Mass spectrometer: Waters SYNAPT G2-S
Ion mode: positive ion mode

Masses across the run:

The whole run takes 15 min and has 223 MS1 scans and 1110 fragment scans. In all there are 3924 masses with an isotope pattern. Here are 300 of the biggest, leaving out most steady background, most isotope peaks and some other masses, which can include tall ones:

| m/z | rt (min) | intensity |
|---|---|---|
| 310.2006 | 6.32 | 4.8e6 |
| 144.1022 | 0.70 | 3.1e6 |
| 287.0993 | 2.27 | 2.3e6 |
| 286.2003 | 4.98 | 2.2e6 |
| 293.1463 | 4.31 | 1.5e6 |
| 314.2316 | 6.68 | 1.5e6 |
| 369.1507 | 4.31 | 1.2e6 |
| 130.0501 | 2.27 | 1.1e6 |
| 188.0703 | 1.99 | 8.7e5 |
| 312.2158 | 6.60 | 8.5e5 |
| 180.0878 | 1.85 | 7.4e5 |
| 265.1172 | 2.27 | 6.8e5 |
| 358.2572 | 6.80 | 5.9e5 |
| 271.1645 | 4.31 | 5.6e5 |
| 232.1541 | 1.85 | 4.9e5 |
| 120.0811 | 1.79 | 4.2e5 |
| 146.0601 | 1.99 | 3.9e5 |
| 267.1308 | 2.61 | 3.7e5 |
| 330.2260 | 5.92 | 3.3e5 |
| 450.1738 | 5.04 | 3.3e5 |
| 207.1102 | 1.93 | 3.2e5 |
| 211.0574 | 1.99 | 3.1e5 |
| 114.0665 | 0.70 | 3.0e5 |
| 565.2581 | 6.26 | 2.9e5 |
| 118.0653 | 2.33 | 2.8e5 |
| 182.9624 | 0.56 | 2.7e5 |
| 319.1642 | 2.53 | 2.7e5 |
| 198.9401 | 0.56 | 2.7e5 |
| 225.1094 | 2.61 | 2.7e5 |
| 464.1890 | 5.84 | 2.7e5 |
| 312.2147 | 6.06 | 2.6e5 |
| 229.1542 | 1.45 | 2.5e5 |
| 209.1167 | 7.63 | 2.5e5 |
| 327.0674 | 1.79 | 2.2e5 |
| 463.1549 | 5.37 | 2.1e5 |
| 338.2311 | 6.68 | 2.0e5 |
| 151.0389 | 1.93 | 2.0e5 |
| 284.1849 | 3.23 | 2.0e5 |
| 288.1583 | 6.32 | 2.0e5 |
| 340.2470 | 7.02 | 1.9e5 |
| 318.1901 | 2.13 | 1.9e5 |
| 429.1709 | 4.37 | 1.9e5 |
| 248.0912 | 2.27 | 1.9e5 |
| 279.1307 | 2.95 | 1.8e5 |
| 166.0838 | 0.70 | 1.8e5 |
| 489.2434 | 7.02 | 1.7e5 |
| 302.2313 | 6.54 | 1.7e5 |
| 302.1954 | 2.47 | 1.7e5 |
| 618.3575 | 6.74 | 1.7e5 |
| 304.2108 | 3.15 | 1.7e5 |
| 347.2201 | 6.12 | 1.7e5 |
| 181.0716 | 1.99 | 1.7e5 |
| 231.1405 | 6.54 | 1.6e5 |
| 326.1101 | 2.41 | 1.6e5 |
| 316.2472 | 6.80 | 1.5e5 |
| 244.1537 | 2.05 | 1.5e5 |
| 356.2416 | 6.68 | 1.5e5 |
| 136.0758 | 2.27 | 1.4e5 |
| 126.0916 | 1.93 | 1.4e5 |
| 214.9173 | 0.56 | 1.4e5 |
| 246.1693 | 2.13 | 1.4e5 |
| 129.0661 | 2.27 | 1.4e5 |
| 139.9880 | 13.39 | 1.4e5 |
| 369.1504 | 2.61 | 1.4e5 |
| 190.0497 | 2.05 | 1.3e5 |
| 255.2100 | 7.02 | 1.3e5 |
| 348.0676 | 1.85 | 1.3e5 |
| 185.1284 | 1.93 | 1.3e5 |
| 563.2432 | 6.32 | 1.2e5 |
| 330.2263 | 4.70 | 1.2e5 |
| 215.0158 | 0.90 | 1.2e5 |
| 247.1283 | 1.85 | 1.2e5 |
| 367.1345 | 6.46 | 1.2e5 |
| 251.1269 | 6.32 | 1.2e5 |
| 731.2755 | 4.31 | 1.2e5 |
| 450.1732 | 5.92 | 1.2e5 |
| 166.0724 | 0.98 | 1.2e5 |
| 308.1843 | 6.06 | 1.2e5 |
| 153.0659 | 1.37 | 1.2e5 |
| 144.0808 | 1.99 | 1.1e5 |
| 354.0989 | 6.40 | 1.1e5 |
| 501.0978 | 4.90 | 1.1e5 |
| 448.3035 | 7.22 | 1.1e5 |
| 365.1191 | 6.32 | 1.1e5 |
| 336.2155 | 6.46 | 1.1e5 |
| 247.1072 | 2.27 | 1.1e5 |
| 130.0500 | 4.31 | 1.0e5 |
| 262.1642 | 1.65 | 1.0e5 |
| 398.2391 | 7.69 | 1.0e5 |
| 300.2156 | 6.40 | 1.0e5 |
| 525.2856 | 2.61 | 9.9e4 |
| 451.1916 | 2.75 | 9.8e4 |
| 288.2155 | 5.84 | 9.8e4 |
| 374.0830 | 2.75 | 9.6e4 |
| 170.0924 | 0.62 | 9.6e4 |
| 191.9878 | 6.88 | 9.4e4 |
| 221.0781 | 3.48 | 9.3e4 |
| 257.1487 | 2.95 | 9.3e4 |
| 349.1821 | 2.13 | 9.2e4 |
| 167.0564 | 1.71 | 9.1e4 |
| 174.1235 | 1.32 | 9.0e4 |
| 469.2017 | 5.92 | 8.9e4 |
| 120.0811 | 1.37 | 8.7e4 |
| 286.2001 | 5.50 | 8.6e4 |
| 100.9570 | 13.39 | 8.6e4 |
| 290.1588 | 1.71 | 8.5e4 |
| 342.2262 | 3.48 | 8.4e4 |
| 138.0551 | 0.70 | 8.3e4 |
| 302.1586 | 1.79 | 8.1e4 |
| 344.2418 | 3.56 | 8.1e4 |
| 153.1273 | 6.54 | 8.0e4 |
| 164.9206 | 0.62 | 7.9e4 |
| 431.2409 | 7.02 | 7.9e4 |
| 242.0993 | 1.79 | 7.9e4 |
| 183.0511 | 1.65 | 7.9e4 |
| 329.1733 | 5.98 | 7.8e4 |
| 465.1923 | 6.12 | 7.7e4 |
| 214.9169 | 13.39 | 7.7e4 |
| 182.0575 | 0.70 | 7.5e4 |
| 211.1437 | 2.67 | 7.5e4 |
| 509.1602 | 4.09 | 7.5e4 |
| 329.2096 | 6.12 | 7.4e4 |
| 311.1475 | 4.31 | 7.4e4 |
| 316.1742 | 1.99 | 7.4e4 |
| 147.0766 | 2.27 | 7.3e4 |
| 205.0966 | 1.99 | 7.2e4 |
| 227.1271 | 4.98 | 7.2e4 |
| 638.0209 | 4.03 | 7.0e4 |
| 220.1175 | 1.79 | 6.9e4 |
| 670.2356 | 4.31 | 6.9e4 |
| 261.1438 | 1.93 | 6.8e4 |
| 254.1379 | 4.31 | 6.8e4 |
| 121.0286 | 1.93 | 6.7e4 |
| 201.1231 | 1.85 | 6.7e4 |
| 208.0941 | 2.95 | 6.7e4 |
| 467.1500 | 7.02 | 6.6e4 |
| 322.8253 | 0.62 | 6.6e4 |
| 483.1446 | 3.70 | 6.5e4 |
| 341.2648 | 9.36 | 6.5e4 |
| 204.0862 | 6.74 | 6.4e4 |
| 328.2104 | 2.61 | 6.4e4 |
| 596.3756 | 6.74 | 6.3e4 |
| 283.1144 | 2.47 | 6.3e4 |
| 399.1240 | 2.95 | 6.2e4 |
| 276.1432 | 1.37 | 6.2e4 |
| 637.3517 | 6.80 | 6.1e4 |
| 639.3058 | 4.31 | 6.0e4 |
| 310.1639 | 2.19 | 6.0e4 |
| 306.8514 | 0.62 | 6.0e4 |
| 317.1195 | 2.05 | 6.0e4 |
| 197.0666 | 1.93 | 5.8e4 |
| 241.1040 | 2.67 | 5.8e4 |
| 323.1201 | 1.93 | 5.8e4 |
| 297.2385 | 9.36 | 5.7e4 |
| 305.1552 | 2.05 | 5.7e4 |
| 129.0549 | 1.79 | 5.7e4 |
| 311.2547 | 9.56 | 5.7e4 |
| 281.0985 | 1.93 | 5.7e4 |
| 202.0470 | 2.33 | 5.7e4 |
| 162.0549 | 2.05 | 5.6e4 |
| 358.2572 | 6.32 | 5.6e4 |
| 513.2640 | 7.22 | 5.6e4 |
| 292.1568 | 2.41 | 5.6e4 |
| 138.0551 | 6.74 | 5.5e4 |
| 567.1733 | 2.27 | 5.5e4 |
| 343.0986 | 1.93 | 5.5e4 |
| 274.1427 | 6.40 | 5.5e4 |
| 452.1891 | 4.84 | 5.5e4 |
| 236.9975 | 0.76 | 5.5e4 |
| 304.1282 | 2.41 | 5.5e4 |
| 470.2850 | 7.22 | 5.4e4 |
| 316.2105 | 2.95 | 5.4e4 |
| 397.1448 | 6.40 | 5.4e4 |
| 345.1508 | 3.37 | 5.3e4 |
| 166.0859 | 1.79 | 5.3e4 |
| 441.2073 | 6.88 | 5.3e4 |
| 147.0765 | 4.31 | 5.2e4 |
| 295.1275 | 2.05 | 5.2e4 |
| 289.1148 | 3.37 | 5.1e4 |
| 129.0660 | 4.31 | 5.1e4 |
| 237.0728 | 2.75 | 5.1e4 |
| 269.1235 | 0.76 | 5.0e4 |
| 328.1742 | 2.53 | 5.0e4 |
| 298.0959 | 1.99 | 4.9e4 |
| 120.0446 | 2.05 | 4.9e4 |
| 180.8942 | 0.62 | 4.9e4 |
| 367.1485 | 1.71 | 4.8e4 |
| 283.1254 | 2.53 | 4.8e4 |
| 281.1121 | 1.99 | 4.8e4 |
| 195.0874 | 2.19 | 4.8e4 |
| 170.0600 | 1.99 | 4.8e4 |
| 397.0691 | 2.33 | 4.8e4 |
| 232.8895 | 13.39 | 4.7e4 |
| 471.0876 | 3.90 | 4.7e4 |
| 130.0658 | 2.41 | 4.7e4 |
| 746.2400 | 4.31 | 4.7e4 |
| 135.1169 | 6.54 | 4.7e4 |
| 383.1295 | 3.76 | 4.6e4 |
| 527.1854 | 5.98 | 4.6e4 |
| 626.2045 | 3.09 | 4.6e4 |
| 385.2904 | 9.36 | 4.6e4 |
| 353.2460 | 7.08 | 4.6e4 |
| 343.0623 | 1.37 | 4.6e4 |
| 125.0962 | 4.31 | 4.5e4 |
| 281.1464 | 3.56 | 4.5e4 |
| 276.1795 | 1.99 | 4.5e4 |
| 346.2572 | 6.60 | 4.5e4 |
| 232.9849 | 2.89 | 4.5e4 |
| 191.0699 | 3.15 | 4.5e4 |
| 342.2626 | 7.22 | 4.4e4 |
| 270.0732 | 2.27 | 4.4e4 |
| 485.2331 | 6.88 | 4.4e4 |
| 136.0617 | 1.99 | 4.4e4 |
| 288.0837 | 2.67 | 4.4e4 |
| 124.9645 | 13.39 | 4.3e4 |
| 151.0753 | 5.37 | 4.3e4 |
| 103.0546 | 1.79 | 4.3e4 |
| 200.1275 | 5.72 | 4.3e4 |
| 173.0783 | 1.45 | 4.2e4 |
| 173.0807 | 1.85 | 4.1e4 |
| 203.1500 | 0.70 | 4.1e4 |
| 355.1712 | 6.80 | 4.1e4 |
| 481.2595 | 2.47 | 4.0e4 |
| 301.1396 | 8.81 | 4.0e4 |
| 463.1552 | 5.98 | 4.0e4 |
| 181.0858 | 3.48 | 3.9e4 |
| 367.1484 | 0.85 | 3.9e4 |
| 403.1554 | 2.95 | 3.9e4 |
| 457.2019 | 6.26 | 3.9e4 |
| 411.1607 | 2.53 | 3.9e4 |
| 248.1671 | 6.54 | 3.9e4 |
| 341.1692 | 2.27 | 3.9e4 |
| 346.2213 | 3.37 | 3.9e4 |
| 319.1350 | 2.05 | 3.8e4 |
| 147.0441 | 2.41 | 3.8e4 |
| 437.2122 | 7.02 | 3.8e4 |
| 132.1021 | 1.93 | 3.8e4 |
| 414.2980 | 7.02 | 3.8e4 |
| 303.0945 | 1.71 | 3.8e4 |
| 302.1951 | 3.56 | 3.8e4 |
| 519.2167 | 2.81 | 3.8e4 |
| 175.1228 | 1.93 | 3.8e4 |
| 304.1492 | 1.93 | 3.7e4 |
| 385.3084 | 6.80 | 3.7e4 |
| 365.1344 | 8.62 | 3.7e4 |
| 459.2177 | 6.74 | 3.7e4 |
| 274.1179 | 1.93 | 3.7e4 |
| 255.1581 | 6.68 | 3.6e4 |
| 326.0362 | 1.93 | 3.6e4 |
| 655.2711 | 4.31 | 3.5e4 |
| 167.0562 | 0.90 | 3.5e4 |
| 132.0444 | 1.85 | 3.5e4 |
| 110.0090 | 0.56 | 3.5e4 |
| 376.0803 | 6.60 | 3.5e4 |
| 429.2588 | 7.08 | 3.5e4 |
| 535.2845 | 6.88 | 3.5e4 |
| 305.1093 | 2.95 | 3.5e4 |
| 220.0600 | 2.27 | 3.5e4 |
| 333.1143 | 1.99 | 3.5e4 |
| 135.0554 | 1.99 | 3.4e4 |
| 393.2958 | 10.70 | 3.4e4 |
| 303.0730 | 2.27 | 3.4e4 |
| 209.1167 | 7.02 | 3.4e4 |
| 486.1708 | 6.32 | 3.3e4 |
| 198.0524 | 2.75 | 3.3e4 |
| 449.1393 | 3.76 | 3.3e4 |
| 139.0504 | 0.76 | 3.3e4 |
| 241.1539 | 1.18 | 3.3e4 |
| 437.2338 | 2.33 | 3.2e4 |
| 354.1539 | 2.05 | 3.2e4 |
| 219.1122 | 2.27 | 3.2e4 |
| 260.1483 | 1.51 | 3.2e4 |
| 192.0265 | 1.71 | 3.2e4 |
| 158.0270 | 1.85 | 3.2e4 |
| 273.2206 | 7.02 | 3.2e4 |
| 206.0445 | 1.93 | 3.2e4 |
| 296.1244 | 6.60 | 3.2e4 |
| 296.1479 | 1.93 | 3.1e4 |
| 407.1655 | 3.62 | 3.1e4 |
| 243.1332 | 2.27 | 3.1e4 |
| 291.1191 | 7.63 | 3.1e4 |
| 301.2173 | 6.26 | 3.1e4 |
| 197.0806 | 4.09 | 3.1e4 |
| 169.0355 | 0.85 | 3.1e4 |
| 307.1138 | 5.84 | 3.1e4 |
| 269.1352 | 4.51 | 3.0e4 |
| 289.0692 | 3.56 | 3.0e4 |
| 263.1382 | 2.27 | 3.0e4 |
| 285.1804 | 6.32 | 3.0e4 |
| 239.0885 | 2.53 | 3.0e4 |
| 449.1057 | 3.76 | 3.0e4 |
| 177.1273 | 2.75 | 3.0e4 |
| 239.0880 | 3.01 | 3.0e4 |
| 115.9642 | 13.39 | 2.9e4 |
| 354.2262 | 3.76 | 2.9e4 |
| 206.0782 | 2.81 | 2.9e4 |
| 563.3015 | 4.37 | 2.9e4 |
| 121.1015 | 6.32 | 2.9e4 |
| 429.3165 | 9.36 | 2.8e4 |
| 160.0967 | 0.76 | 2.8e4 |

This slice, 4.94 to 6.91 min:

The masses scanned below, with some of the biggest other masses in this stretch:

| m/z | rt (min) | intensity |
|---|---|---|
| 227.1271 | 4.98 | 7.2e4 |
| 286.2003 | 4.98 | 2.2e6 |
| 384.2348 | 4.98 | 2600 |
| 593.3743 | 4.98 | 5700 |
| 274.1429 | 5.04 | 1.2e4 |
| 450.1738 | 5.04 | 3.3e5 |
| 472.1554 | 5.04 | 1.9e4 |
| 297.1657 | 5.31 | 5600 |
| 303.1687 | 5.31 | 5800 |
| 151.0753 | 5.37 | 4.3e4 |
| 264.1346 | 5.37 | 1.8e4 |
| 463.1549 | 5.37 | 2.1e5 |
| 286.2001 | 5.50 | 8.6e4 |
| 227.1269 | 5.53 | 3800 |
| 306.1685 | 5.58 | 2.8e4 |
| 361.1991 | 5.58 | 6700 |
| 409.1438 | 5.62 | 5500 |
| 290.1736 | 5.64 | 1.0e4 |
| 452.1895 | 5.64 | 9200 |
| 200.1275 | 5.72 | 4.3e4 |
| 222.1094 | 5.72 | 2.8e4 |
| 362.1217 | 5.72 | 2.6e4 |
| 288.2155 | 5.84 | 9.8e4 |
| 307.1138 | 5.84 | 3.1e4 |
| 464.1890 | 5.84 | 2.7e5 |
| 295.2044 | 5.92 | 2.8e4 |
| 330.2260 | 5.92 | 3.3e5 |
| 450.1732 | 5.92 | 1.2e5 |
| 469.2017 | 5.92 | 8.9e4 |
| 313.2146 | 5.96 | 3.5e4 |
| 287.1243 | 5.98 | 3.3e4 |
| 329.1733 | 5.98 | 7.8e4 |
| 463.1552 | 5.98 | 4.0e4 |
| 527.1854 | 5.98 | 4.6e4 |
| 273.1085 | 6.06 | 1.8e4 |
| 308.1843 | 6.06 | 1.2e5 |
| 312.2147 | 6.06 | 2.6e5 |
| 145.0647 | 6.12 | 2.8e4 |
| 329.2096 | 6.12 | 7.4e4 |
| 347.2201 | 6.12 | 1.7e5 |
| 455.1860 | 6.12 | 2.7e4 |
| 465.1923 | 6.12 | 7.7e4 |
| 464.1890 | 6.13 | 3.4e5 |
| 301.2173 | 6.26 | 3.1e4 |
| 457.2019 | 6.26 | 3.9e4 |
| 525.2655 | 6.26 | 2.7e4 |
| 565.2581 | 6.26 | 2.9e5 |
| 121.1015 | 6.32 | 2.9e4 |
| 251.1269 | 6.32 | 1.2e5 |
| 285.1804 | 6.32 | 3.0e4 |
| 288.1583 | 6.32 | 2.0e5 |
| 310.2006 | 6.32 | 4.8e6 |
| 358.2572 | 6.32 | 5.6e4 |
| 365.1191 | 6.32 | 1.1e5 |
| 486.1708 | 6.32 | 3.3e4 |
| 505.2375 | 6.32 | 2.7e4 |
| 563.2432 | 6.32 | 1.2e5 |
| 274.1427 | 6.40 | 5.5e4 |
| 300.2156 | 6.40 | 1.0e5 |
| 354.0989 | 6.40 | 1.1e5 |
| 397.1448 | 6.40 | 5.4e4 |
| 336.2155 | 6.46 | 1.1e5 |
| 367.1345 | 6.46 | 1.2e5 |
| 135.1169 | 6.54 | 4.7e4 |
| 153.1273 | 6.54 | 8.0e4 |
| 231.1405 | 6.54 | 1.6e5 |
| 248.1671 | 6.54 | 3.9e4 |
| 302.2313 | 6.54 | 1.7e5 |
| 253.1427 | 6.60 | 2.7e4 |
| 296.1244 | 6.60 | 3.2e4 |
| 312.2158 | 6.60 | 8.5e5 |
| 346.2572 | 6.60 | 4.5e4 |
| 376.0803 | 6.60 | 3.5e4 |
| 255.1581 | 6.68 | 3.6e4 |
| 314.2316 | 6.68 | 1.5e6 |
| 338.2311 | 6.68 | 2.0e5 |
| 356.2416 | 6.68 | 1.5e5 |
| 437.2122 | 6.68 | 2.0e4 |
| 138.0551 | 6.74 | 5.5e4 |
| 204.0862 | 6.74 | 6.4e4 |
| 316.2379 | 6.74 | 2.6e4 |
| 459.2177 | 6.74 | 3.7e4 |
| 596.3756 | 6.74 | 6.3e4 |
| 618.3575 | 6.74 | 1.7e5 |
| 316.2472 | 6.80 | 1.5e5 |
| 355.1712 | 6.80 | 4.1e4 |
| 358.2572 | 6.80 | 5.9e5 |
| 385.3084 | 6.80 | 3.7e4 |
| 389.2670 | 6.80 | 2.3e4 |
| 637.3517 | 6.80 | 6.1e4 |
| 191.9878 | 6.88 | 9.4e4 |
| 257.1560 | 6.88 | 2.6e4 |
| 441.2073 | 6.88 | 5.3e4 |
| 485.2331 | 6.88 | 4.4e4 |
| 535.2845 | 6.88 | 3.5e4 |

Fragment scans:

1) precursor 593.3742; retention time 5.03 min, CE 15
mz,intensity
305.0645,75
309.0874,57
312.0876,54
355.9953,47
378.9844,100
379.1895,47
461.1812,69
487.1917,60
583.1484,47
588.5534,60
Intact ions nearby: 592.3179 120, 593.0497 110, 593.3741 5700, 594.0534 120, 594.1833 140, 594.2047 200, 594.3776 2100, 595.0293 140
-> Tentative composition C30H54N2NaO8+. This ion alone may not settle the call. Some main peaks are unassigned, so the spectrum may be mixed.

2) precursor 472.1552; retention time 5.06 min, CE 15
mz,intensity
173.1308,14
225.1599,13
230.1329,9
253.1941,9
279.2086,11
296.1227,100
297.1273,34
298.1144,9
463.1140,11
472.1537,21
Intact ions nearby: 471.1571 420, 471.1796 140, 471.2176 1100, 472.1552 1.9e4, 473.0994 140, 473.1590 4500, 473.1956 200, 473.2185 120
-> Likely formula C22H27NO9 ([M+Na]+, ion C22H27NNaO9+). This ion alone may not settle the call. Confidence 0.72.
Assigned peaks: 472.1537 = C22H27NNaO9+ (precursor) | 298.1144 = C10H20NO9+ (C12H7Na lost)

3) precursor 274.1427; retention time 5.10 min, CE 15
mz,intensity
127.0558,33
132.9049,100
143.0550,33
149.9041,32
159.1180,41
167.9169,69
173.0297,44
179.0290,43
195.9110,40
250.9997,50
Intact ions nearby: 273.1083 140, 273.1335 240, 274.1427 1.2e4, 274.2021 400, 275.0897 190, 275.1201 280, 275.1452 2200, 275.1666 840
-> The ion is C16H20NO3+. This scan alone may not settle the call. Some main peaks are unassigned, so the spectrum may be mixed.

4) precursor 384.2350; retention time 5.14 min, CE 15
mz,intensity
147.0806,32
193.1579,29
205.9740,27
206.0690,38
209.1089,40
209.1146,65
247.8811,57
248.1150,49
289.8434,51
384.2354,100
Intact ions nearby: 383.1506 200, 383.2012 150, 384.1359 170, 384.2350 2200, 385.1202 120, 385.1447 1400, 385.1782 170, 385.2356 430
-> Unassigned.

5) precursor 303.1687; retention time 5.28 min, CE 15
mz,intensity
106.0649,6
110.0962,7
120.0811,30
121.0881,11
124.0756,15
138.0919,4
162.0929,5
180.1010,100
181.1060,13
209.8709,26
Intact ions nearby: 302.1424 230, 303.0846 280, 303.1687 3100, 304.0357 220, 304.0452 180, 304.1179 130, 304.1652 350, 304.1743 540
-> Tentative composition C17H23N2O3+. The call may need more than this one scan. Confidence 0.71.
Candidates for C17H22N2O3 [M+H]+, with the chance of each: 13% CCC1=C(C)C(=O)NC1=Cc1[nH]c(C)c(CCC(=O)O)c1C | 3% CCC1=C(CC)C(=Cc2[nH]cc(CCC(=O)O)c2C)NC1=O | 84% not listed
Assigned peaks: 180.1010 = C10H14NO2+ (C7H9NO lost) | 162.0929 = C10H12NO+ (C7H11NO2 lost) | 138.0919 = C8H12NO+ (C9H11NO2 lost) | 124.0756 = C7H10NO+ (C10H13NO2 lost) | 120.0811 = C8H10N+ (C9H13NO3 lost) | 110.0962 = C7H12N+ (C10H11NO3 lost) | 106.0649 = C7H8N+ (C10H15NO3 lost)

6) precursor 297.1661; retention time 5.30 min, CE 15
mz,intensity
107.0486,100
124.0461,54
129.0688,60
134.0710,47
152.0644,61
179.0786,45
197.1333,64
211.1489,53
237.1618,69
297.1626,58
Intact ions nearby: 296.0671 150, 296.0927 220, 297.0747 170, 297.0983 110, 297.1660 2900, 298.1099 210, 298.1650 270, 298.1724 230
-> Unknown.

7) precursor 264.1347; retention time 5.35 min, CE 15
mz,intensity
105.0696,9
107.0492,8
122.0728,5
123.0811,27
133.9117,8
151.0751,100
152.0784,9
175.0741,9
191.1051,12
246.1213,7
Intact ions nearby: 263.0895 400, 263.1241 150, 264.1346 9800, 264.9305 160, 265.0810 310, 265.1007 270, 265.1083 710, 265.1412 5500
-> Ranked ion formulas (unconfirmed): C13H18N3O3+, score 0.85. Top candidate: [M+H]+ of C13H17N3O3. Under C13H18N3O3+: fragment formulas: 151.0751 C9H11O2+, 123.0811 C8H11O+, 107.0492 C7H7O+, 105.0696 C8H9+.

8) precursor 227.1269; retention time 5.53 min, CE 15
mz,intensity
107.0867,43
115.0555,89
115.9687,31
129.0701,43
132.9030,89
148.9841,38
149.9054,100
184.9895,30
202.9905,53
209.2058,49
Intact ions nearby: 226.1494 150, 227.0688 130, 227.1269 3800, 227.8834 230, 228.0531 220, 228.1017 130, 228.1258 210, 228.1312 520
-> No confident match or formula.

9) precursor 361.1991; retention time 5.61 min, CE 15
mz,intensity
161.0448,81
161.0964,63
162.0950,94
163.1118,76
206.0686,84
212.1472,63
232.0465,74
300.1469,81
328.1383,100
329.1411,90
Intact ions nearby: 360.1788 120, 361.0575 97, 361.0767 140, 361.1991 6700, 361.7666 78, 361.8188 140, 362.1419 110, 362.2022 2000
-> Tentative composition C21H29O5+. This scan alone may not settle the call. Some main peaks are unassigned, so the spectrum may be mixed.

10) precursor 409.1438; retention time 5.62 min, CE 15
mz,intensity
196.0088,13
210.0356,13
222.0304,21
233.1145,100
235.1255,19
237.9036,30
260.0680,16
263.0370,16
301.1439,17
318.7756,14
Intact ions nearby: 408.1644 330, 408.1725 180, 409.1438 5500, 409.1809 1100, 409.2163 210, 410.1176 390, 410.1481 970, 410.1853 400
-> Precursor loses C6H8O6 to 233.1145.

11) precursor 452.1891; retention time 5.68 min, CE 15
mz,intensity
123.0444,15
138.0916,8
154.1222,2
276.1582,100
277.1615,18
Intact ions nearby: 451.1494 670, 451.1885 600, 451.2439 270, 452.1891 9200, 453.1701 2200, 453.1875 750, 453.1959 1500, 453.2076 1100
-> Likely formula C22H29NO9 ([M+H]+, ion C22H30NO9+). Confidence 0.78. Likely class: Organooxygen compounds.
Assigned peaks: 276.1582 = C16H22NO3+ (C6H8O6 lost) | 138.0916 = C8H12NO+ | 123.0444 = C7H7O2+

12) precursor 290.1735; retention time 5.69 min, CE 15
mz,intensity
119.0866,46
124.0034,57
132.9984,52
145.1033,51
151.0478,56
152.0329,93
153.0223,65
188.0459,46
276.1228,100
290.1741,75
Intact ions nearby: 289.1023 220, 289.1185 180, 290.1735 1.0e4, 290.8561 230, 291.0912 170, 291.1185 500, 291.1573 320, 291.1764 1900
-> Tentative composition C17H24NO3+. This scan alone may not settle the call. Some main peaks are unassigned, so the spectrum may be mixed.

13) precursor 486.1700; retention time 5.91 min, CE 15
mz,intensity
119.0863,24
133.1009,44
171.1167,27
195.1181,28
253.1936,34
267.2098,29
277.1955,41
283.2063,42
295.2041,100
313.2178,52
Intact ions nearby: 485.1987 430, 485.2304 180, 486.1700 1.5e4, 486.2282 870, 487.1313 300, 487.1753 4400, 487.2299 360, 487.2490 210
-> Tentative composition C23H29NNaO9+. This ion alone may not settle the call. Confidence 0.65.
Assigned peaks: 283.2063 = C20H27O+ | 277.1955 = C21H25+ | 195.1181 = C15H15+ | 171.1167 = C13H15+ | 133.1009 = C10H13+ | 119.0863 = C9H11+

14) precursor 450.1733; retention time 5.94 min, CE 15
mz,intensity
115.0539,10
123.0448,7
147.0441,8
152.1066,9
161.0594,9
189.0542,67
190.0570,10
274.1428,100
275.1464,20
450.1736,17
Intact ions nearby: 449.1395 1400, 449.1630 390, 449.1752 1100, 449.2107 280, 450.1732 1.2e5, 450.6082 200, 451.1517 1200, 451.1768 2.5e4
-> Likely formula C22H27NO9 ([M+H]+, ion C22H28NO9+). Confidence 0.99. Likely class: Organooxygen compounds.
Candidates for C22H27NO9 [M+H]+, with the chance of each: 11% O=C(O)C1OC(Oc2cc(C=CC=CC(=O)N3CCCCC3)ccc2O)C(O)C(O)C1O | 6% O=C(O)C1OC(Oc2ccc(C=CC=CC(=O)N3CCCCC3)cc2O)C(O)C(O)C1O (in silico) | 83% not listed
Assigned peaks: 450.1736 = C22H28NO9+ (precursor) | 274.1428 = C16H20NO3+ (C6H8O6 lost) | 189.0542 = C11H9O3+ | 161.0594 = C10H9O2+ | 152.1066 = C9H14NO+ | 147.0441 = C9H7O2+ | 123.0448 = C7H7O2+ | 115.0539 = C9H7+

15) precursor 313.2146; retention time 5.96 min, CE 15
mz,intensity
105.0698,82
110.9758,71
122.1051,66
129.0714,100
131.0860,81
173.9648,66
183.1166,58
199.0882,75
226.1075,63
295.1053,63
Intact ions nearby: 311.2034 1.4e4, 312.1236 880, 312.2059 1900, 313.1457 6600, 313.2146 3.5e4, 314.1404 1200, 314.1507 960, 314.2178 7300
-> Tentative composition C21H29O2+. This scan alone may not settle the call. Some main peaks are unassigned, so the spectrum may be mixed.

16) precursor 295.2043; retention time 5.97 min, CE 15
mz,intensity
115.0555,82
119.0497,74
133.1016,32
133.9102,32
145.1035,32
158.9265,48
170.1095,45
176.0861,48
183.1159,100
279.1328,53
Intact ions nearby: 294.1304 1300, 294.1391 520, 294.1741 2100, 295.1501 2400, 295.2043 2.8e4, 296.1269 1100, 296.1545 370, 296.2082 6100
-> Ranked ion formulas (unconfirmed): C21H27O+, score 0.58. Under C21H27O+: fragments: 183.1159 C14H15+, 133.1016 C10H13+, 119.0497 C8H7O+, 115.0555 C9H7+.

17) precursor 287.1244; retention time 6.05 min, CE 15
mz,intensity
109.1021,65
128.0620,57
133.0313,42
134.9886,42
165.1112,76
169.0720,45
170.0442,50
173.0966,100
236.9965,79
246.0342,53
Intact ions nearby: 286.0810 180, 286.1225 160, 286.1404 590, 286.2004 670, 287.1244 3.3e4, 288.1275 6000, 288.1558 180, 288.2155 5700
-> Tentative composition C15H20NaO4+. This scan alone may not settle the call. Some main peaks are unassigned, so the spectrum may be mixed.

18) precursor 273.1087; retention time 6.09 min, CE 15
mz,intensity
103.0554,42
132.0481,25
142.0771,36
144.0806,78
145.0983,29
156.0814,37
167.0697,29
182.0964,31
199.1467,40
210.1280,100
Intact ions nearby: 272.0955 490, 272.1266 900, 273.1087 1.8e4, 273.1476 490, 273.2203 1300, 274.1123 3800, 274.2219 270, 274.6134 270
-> The ion is C14H18NaO4+. This ion alone may not settle the call. Some main peaks are unassigned, so the spectrum may be mixed.

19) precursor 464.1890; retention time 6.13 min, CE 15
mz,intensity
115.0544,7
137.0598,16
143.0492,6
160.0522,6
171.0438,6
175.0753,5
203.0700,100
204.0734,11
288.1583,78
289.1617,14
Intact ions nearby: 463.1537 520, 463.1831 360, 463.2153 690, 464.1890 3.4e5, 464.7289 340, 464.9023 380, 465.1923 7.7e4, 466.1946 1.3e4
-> Likely formula C23H29NO9 ([M+H]+, ion C23H30NO9+). Confidence 0.96. Likely class: Organooxygen compounds.
Candidates for C23H29NO9 [M+H]+, with the chance of each: 21% COc1cc(C=CC=CC(=O)N2CCCCC2)ccc1OC1OC(C(=O)O)C(O)C(O)C1O (in silico) | 3% COc1ccc(C=CC=CC(=O)N2CCCCC2)cc1OC1OC(C(=O)O)C(O)C(O)C1O (in silico) | 76% not listed
Assigned peaks: 288.1583 = C17H22NO3+ (C6H8O6 lost) | 203.0700 = C12H11O3+ | 175.0753 = C11H11O2+ | 171.0438 = C11H7O2+ | 143.0492 = C10H7O+ | 137.0598 = C8H9O2+ | 115.0544 = C9H7+

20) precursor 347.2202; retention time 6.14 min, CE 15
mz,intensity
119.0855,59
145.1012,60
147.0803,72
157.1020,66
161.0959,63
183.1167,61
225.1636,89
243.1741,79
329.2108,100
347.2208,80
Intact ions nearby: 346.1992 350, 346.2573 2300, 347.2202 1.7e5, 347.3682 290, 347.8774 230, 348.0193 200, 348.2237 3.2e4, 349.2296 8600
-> The ion is C21H31O4+. Confidence 1.00.
Assigned peaks: 347.2208 = C21H31O4+ (precursor) | 329.2108 = C21H29O3+ (H2O lost) | 243.1741 = C17H23O+ (C4H8O3 lost) | 225.1636 = C17H21+ (C4H10O4 lost) | 183.1167 = C14H15+ (C7H16O4 lost) | 161.0959 = C11H13O+ (C10H18O3 lost) | 157.1020 = C12H13+ (C9H18O4 lost) | 147.0803 = C10H11O+ | 145.1012 = C11H13+ | 119.0855 = C9H11+

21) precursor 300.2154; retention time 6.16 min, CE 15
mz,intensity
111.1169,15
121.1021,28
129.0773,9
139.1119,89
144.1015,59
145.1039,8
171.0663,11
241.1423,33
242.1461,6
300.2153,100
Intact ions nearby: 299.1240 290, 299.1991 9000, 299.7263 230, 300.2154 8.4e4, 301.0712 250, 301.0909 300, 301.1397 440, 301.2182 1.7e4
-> The ion is C16H30NO4+. Confidence 1.00. Likely class: Fatty Acyls.
Assigned peaks: 300.2153 = C16H30NO4+ (precursor) | 241.1423 = C13H21O4+ (C3H9N lost) | 171.0663 = C8H11O4+ (C8H19N lost) | 144.1015 = C7H14NO2+ (C9H16O2 lost) | 139.1119 = C9H15O+ (C7H15NO3 lost) | 121.1021 = C9H13+ (C7H17NO4 lost) | 111.1169 = C8H15+ (C8H15NO4 lost)

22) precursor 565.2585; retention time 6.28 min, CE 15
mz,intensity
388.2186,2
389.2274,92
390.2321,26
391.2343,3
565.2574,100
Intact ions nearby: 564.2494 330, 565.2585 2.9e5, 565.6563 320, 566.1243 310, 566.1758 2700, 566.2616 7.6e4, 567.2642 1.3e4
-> Likely formula C27H42O11 ([M+Na]+, ion C27H42NaO11+). Confidence 0.98. Likely class: Steroids and steroid derivatives.
Candidates for C27H42O11 [M+Na]+, with the chance of each: 21% Cortolone-3-glucuronide, CC12CC(OC3OC(C(=O)O)C(O)C(O)C3O)CCC1CCC1C2C(=O)CC2(C)C1CCC2(O)C(O)CO | 11% CC12CCC(O)CC1CCC1C2C(O)CC2(C)C1CCC2(O)C(=O)COC1OC(C(=O)O)C(O)C(O)C1O | 8% CC12CCC(OC3OC(C(=O)O)C(O)C(O)C3O)CC1CCC1C2C(O)CC2(C)C1CCC2(O)C(=O)CO | 5% CC12CC(=O)C(OC3OC(C(=O)O)C(O)C(O)C3O)CC1CCC1C2C(O)CC2(C)C1CCC2(O)CCO | 55% not listed
Assigned peaks: 565.2574 = C27H42NaO11+ (precursor) | 389.2274 = C21H34NaO5+ (C6H8O6 lost)

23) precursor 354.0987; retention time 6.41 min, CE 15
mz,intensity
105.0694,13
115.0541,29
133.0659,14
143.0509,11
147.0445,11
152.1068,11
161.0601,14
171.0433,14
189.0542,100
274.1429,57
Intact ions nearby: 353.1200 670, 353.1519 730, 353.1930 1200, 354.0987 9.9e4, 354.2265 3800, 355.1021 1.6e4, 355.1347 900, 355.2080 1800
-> Likely formula C16H19NO6S ([M+H]+, ion C16H20NO6S+). Confidence 0.96.
Candidates for C16H19NO6S [M+H]+, with the chance of each: 8% O=C(C=CC=Cc1ccc(O)c(OS(=O)(=O)O)c1)N1CCCCC1 (in silico) | 7% O=C(C=CC=Cc1ccc(OS(=O)(=O)O)c(O)c1)N1CCCCC1 (in silico) | 85% not listed
Assigned peaks: 274.1429 = C16H20NO3+ (SO3 lost) | 189.0542 = C11H9O3+ (C5H11NO3S lost) | 171.0433 = C11H7O2+ (C5H13NO4S lost) | 161.0601 = C10H9O2+ (C6H11NO4S lost) | 152.1068 = C9H14NO+ | 147.0445 = C9H7O2+ | 133.0659 = C9H9O+ | 115.0541 = C9H7+ | 105.0694 = C8H9+

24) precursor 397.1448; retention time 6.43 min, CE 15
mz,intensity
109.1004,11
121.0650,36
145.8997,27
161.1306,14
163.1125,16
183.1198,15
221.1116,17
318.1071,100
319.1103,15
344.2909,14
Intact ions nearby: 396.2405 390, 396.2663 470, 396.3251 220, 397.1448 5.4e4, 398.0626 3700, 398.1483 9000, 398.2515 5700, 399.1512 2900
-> Precursor loses C6H8O6 to 221.1116.

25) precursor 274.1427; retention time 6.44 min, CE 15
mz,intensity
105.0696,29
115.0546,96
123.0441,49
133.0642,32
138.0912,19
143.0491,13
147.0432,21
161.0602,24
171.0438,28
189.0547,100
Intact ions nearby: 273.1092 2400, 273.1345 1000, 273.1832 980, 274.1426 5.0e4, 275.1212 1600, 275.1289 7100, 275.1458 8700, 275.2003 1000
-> Elutes with scan 23, whose fragments include this mass, so it may be a piece formed before the scan. Without that clue: The ion is C16H20NO3+. Confidence 1.00.
Assigned peaks: 189.0547 = C11H9O3+ (C5H11N lost) | 171.0438 = C11H7O2+ (C5H13NO lost) | 161.0602 = C10H9O2+ (C6H11NO lost) | 147.0432 = C9H7O2+ (C7H13NO lost) | 143.0491 = C10H7O+ (C6H13NO2 lost) | 138.0912 = C8H12NO+ (C8H8O2 lost) | 133.0642 = C9H9O+ (C7H11NO2 lost) | 123.0441 = C7H7O2+ (C9H13NO lost) | 115.0546 = C9H7+ (C7H13NO3 lost) | 105.0696 = C8H9+ (C8H11NO3 lost)

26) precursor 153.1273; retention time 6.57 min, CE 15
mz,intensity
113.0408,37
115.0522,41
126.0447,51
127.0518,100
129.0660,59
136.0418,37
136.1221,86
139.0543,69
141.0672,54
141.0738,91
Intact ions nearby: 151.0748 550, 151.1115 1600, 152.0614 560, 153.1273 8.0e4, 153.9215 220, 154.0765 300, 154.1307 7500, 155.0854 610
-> Tentative composition C10H17O+. Some main peaks are unassigned, so the spectrum may be mixed.

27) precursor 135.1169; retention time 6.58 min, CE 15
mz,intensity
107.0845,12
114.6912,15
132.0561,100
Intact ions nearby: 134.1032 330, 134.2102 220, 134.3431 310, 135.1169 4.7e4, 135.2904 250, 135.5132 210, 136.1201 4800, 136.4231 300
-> Tentative composition C10H15+. This ion alone may not settle the call. Some main peaks are unassigned, so the spectrum may be mixed.

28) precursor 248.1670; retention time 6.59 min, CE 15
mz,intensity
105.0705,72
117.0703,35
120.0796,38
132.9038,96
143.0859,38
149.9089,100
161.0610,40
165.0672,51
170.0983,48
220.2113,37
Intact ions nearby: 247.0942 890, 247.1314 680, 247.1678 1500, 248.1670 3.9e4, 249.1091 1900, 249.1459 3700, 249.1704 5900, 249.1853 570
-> Low-mass fragments fit 143.0859 C11H11+, 117.0703 C9H9+, 105.0705 C8H9+.

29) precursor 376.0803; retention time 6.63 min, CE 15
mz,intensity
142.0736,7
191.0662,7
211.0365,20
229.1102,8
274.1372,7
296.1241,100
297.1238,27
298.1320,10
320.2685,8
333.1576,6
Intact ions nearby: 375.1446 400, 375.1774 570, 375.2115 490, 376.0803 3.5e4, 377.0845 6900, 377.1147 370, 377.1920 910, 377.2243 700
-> Likely formula C16H19NO6S ([M+Na]+, ion C16H19NNaO6S+). This ion alone may not settle the call. Confidence 0.76.
Assigned peaks: 296.1241 = C16H19NNaO3+ (SO3 lost) | 211.0365 = C11H8NaO3+ (C5H11NO3S lost)

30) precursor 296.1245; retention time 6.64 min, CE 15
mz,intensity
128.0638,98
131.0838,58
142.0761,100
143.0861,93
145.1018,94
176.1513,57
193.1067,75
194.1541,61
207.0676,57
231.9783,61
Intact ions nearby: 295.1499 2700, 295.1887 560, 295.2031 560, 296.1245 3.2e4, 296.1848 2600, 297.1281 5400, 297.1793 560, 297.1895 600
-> Elutes with scan 29, which has this ion among its fragments, so it may be a piece formed before the scan. Without that clue: Tentative composition C16H19NNaO3+. This ion alone may not settle the call.

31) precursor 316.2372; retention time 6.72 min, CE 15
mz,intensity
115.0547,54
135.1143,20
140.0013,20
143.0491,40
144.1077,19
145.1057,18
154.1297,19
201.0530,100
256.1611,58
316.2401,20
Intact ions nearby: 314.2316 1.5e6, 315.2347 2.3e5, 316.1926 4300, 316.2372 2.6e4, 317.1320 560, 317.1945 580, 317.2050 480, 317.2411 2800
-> Low-mass fragments fit 115.0547 C9H7+.

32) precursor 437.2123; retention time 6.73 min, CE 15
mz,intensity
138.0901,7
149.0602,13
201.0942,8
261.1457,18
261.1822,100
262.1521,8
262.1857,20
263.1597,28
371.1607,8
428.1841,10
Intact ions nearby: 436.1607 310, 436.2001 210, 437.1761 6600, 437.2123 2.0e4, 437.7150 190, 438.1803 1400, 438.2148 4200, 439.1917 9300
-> Precursor loses C6H8O6 to 261.1822.

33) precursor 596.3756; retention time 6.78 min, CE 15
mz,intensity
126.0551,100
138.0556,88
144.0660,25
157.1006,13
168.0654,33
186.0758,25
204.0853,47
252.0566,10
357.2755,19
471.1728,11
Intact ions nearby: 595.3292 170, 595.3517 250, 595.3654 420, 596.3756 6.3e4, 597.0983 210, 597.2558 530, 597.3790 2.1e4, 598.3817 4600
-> Tentatively CC(=O)NC1C(OC2CC3C4CCC(C(C)CCC(=O)O)C4(C)CCC3C3(C)CCC(O)CC23)OC(CO)C(O)C1O or a related isomer (C32H53NO9, [M+H]+). Confidence 0.52. Likely class: Steroids and steroid derivatives. This scan alone may not settle the call.
Candidates for C32H53NO9 [M+H]+, with the chance of each: 10% CC(=O)NC1C(OC2CC3C4CCC(C(C)CCC(=O)O)C4(C)CCC3C3(C)CCC(O)CC23)OC(CO)C(O)C1O | 7% CC(=O)NC1C(OC2CCC3(C)C(C2)CC(O)C2C3CCC3(C)C(C(C)CCC(=O)O)CCC23)OC(CO)C(O)C1O | 5% CC(=O)NC1C(OC2CC3CC(O)CCC3(C)C3CCC4(C)C(C(C)CCC(=O)O)CCC4C23)OC(CO)C(O)C1O | 5% CC(=O)NC1C(OC2CCC3(C)C(CCC4C3CC(O)C3(C)C(C(C)CCC(=O)O)CCC43)C2)OC(CO)C(O)C1O | 3% CC(=O)NC1C(OC2CCC3(C)C(C2)C(O)CC2C4CCC(C(C)CCC(=O)O)C4(C)CCC23)OC(CO)C(O)C1O | 70% not listed
Assigned peaks: 204.0853 = C8H14NO5+ | 186.0758 = C8H12NO4+ | 168.0654 = C8H10NO3+ | 157.1006 = C12H13+ | 144.0660 = C6H10NO3+ | 138.0556 = C7H8NO2+ | 126.0551 = C6H8NO2+

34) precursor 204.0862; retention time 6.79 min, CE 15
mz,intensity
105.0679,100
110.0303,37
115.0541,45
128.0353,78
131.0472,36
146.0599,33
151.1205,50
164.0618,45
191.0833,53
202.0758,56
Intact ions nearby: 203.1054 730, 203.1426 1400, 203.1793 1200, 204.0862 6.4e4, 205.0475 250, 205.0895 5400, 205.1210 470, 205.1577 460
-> Appears at about the same time as scan 33, whose fragments include this mass, so it may be a piece broken off in the ion source. From this scan alone: The ion is C8H14NO5+. This scan alone may not settle the call. Some main peaks are unassigned, so the spectrum may be mixed.

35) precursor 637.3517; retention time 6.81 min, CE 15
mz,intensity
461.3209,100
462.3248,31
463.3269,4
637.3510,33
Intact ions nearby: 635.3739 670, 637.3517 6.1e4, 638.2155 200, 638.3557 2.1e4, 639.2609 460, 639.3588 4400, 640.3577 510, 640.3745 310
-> Tentative composition C32H54NaO11+. This scan alone may not settle the call. Confidence 0.79.
Assigned peaks: 637.3510 = C32H54NaO11+ (precursor) | 461.3209 = C26H46NaO5+ (C6H8O6 lost)

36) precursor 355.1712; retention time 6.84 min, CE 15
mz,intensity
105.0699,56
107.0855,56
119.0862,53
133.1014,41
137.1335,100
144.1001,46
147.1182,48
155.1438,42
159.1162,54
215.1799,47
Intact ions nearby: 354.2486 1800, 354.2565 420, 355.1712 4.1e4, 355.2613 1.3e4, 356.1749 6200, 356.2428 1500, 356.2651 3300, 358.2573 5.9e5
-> Likely formula C16H28O7 ([M+Na]+, ion C16H28NaO7+). This scan alone may not settle the call. Confidence 0.80.
Candidates for C16H28O7 [M+Na]+, with the chance of each: 23% CC1CCC(C(C)C)C(OC2OC(C(=O)O)C(O)C(O)C2O)C1 | 77% not listed
Assigned peaks: 159.1162 = C12H15+ | 155.1438 = C10H19O+ | 147.1182 = C11H15+ | 137.1335 = C10H17+ | 133.1014 = C10H13+ | 119.0862 = C9H11+ | 107.0855 = C8H11+ | 105.0699 = C8H9+

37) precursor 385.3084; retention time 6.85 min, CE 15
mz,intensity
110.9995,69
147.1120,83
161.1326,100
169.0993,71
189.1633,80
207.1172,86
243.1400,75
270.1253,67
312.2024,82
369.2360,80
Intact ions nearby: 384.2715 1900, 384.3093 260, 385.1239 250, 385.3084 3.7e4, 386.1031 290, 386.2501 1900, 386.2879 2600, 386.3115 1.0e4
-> The ion is C26H41O2+. This scan alone may not settle the call. Some main peaks are unassigned, so the spectrum may be mixed.

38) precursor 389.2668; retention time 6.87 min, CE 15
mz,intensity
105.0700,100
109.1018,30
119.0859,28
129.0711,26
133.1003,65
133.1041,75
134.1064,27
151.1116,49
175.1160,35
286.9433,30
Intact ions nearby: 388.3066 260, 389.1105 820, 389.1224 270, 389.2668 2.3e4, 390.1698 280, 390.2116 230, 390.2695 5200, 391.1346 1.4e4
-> Low-mass fragments fit 129.0711 C10H9+, 119.0859 C9H11+, 109.1018 C8H13+, 105.0700 C8H9+.

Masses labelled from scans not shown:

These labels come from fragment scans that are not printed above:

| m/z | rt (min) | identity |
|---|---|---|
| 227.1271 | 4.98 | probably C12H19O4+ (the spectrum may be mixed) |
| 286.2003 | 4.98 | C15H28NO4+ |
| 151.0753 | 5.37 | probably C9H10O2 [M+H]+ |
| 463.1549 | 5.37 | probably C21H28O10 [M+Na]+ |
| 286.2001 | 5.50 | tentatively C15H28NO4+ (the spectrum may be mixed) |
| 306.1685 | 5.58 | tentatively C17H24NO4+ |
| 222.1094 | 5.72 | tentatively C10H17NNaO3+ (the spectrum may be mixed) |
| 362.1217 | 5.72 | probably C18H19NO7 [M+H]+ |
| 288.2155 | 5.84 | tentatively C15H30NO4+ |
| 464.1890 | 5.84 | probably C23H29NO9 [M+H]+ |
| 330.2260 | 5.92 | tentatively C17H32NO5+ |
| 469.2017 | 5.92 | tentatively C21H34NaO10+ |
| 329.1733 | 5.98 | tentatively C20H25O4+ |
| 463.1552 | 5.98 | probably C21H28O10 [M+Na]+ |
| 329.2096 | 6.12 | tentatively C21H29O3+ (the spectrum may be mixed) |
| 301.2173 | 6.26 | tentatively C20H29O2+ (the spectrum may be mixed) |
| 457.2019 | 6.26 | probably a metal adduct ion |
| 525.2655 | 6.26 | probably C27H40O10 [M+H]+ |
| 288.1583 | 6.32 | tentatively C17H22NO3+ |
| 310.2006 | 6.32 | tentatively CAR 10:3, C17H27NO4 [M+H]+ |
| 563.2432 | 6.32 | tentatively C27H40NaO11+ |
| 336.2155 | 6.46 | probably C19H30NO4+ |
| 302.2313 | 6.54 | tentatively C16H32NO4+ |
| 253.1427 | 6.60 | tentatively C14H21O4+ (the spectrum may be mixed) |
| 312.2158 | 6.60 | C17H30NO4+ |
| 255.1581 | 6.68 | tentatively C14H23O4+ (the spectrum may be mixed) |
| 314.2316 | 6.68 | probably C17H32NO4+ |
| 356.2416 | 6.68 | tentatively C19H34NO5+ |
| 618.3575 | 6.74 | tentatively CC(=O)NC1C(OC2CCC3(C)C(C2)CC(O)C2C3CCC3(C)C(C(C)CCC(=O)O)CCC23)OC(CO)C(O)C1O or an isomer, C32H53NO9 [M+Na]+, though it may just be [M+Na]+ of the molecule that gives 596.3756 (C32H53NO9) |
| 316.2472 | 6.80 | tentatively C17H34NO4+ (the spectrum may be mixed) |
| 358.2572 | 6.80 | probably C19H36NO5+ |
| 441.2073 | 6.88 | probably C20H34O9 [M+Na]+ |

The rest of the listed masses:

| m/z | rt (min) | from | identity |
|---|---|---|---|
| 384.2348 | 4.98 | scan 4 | not assigned |
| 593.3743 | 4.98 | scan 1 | tentatively C30H54N2NaO8+ (the spectrum may be mixed) |
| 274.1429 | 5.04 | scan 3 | probably C16H20NO3+ (the spectrum may be mixed) |
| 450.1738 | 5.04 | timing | probably [M+H]+ of the molecule that gives 472.1554 (C22H27NO9) |
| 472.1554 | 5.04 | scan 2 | probably C22H27NO9 [M+Na]+ |
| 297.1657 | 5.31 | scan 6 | not assigned |
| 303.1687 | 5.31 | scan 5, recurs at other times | tentatively C17H23N2O3+ (perhaps background, or a peak's tail) |
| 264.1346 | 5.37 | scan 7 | not assigned |
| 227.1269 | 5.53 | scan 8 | not assigned |
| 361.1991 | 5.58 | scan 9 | tentatively C21H29O5+ (the spectrum may be mixed) |
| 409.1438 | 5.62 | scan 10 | not assigned |
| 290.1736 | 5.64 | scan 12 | tentatively C17H24NO3+ (the spectrum may be mixed) |
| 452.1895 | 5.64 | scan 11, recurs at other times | probably C22H29NO9 [M+H]+ (perhaps background, or a peak's tail) |
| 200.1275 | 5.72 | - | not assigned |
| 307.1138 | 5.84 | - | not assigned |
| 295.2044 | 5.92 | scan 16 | not assigned |
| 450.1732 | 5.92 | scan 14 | probably C22H27NO9 [M+H]+ |
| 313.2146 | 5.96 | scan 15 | tentatively C21H29O2+ (the spectrum may be mixed) |
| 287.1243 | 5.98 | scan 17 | tentatively C15H20NaO4+ (the spectrum may be mixed) |
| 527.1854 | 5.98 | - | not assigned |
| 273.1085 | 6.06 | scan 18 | probably C14H18NaO4+ (the spectrum may be mixed) |
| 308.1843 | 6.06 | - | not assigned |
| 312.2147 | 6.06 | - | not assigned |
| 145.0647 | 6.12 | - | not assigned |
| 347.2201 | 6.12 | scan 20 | C21H31O4+ |
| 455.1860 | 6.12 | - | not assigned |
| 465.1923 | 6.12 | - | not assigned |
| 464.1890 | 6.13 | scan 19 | probably C23H29NO9 [M+H]+ |
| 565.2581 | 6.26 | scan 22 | probably C27H42O11 [M+Na]+ |
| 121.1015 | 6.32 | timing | probably an in-source fragment of the molecule that gives 300.2156 (C16H30NO4+) |
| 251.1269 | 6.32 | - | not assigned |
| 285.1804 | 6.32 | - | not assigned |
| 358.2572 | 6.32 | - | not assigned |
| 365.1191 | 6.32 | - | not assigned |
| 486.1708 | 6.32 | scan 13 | tentatively C23H29NNaO9+ |
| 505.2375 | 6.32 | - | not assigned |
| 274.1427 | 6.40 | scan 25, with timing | C16H20NO3+, probably an in-source fragment of the molecule that gives 354.0989 (C16H19NO6S) |
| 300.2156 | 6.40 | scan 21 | C16H30NO4+ |
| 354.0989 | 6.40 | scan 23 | probably C16H19NO6S [M+H]+ |
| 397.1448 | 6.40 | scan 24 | not assigned |
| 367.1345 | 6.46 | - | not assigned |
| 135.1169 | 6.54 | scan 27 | tentatively C10H15+ (the spectrum may be mixed) |
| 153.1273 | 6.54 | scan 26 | tentatively C10H17O+ (the spectrum may be mixed) |
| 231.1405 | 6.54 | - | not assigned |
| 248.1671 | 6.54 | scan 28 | not assigned |
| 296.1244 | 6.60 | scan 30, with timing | C16H19NNaO3+, probably an in-source fragment of the molecule that gives 376.0803 (C16H19NO6S) |
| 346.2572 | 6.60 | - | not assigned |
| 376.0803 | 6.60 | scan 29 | probably C16H19NO6S [M+Na]+ |
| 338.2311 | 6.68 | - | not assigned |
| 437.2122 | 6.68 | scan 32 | not assigned |
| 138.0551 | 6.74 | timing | probably an in-source fragment of the molecule that gives 596.3756 (C32H53NO9) |
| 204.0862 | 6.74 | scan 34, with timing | C8H14NO5+, probably an in-source fragment of the molecule that gives 596.3756 (C32H53NO9) |
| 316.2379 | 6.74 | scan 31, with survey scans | probably an isotope peak of 314.2316 |
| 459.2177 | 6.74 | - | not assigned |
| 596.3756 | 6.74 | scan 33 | tentatively CC(=O)NC1C(OC2CC3C4CCC(C(C)CCC(=O)O)C4(C)CCC3C3(C)CCC(O)CC23)OC(CO)C(O)C1O or an isomer, C32H53NO9 [M+H]+ |
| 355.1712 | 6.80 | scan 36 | probably C16H28O7 [M+Na]+ |
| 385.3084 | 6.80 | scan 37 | probably C26H41O2+ (the spectrum may be mixed) |
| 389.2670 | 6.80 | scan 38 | not assigned |
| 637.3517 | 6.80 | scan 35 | tentatively C32H54NaO11+ |
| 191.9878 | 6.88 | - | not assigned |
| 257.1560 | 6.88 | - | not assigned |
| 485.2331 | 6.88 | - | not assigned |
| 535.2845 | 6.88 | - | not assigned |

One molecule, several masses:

- At 5.04 min, 2 masses probably come from one molecule, C22H27NO9: 472.1554 [M+Na]+ and 450.1738 [M+H]+.
- At 6.40 min, 2 masses probably come from one molecule, C16H19NO6S: 354.0989 [M+H]+ and 274.1427 fragment.
- At 6.60 min, 2 masses probably come from one molecule, C16H19NO6S: 376.0803 [M+Na]+ and 296.1244 fragment.
- At 6.74 min, 3 masses probably come from one molecule, tentatively CC(=O)NC1C(OC2CC3C4CCC(C(C)CCC(=O)O)C4(C)CCC3C3(C)CCC(O)CC23)OC(CO)C(O)C1O or an isomer (C32H53NO9): 596.3756 [M+H]+, 138.0551 fragment and 204.0862 fragment.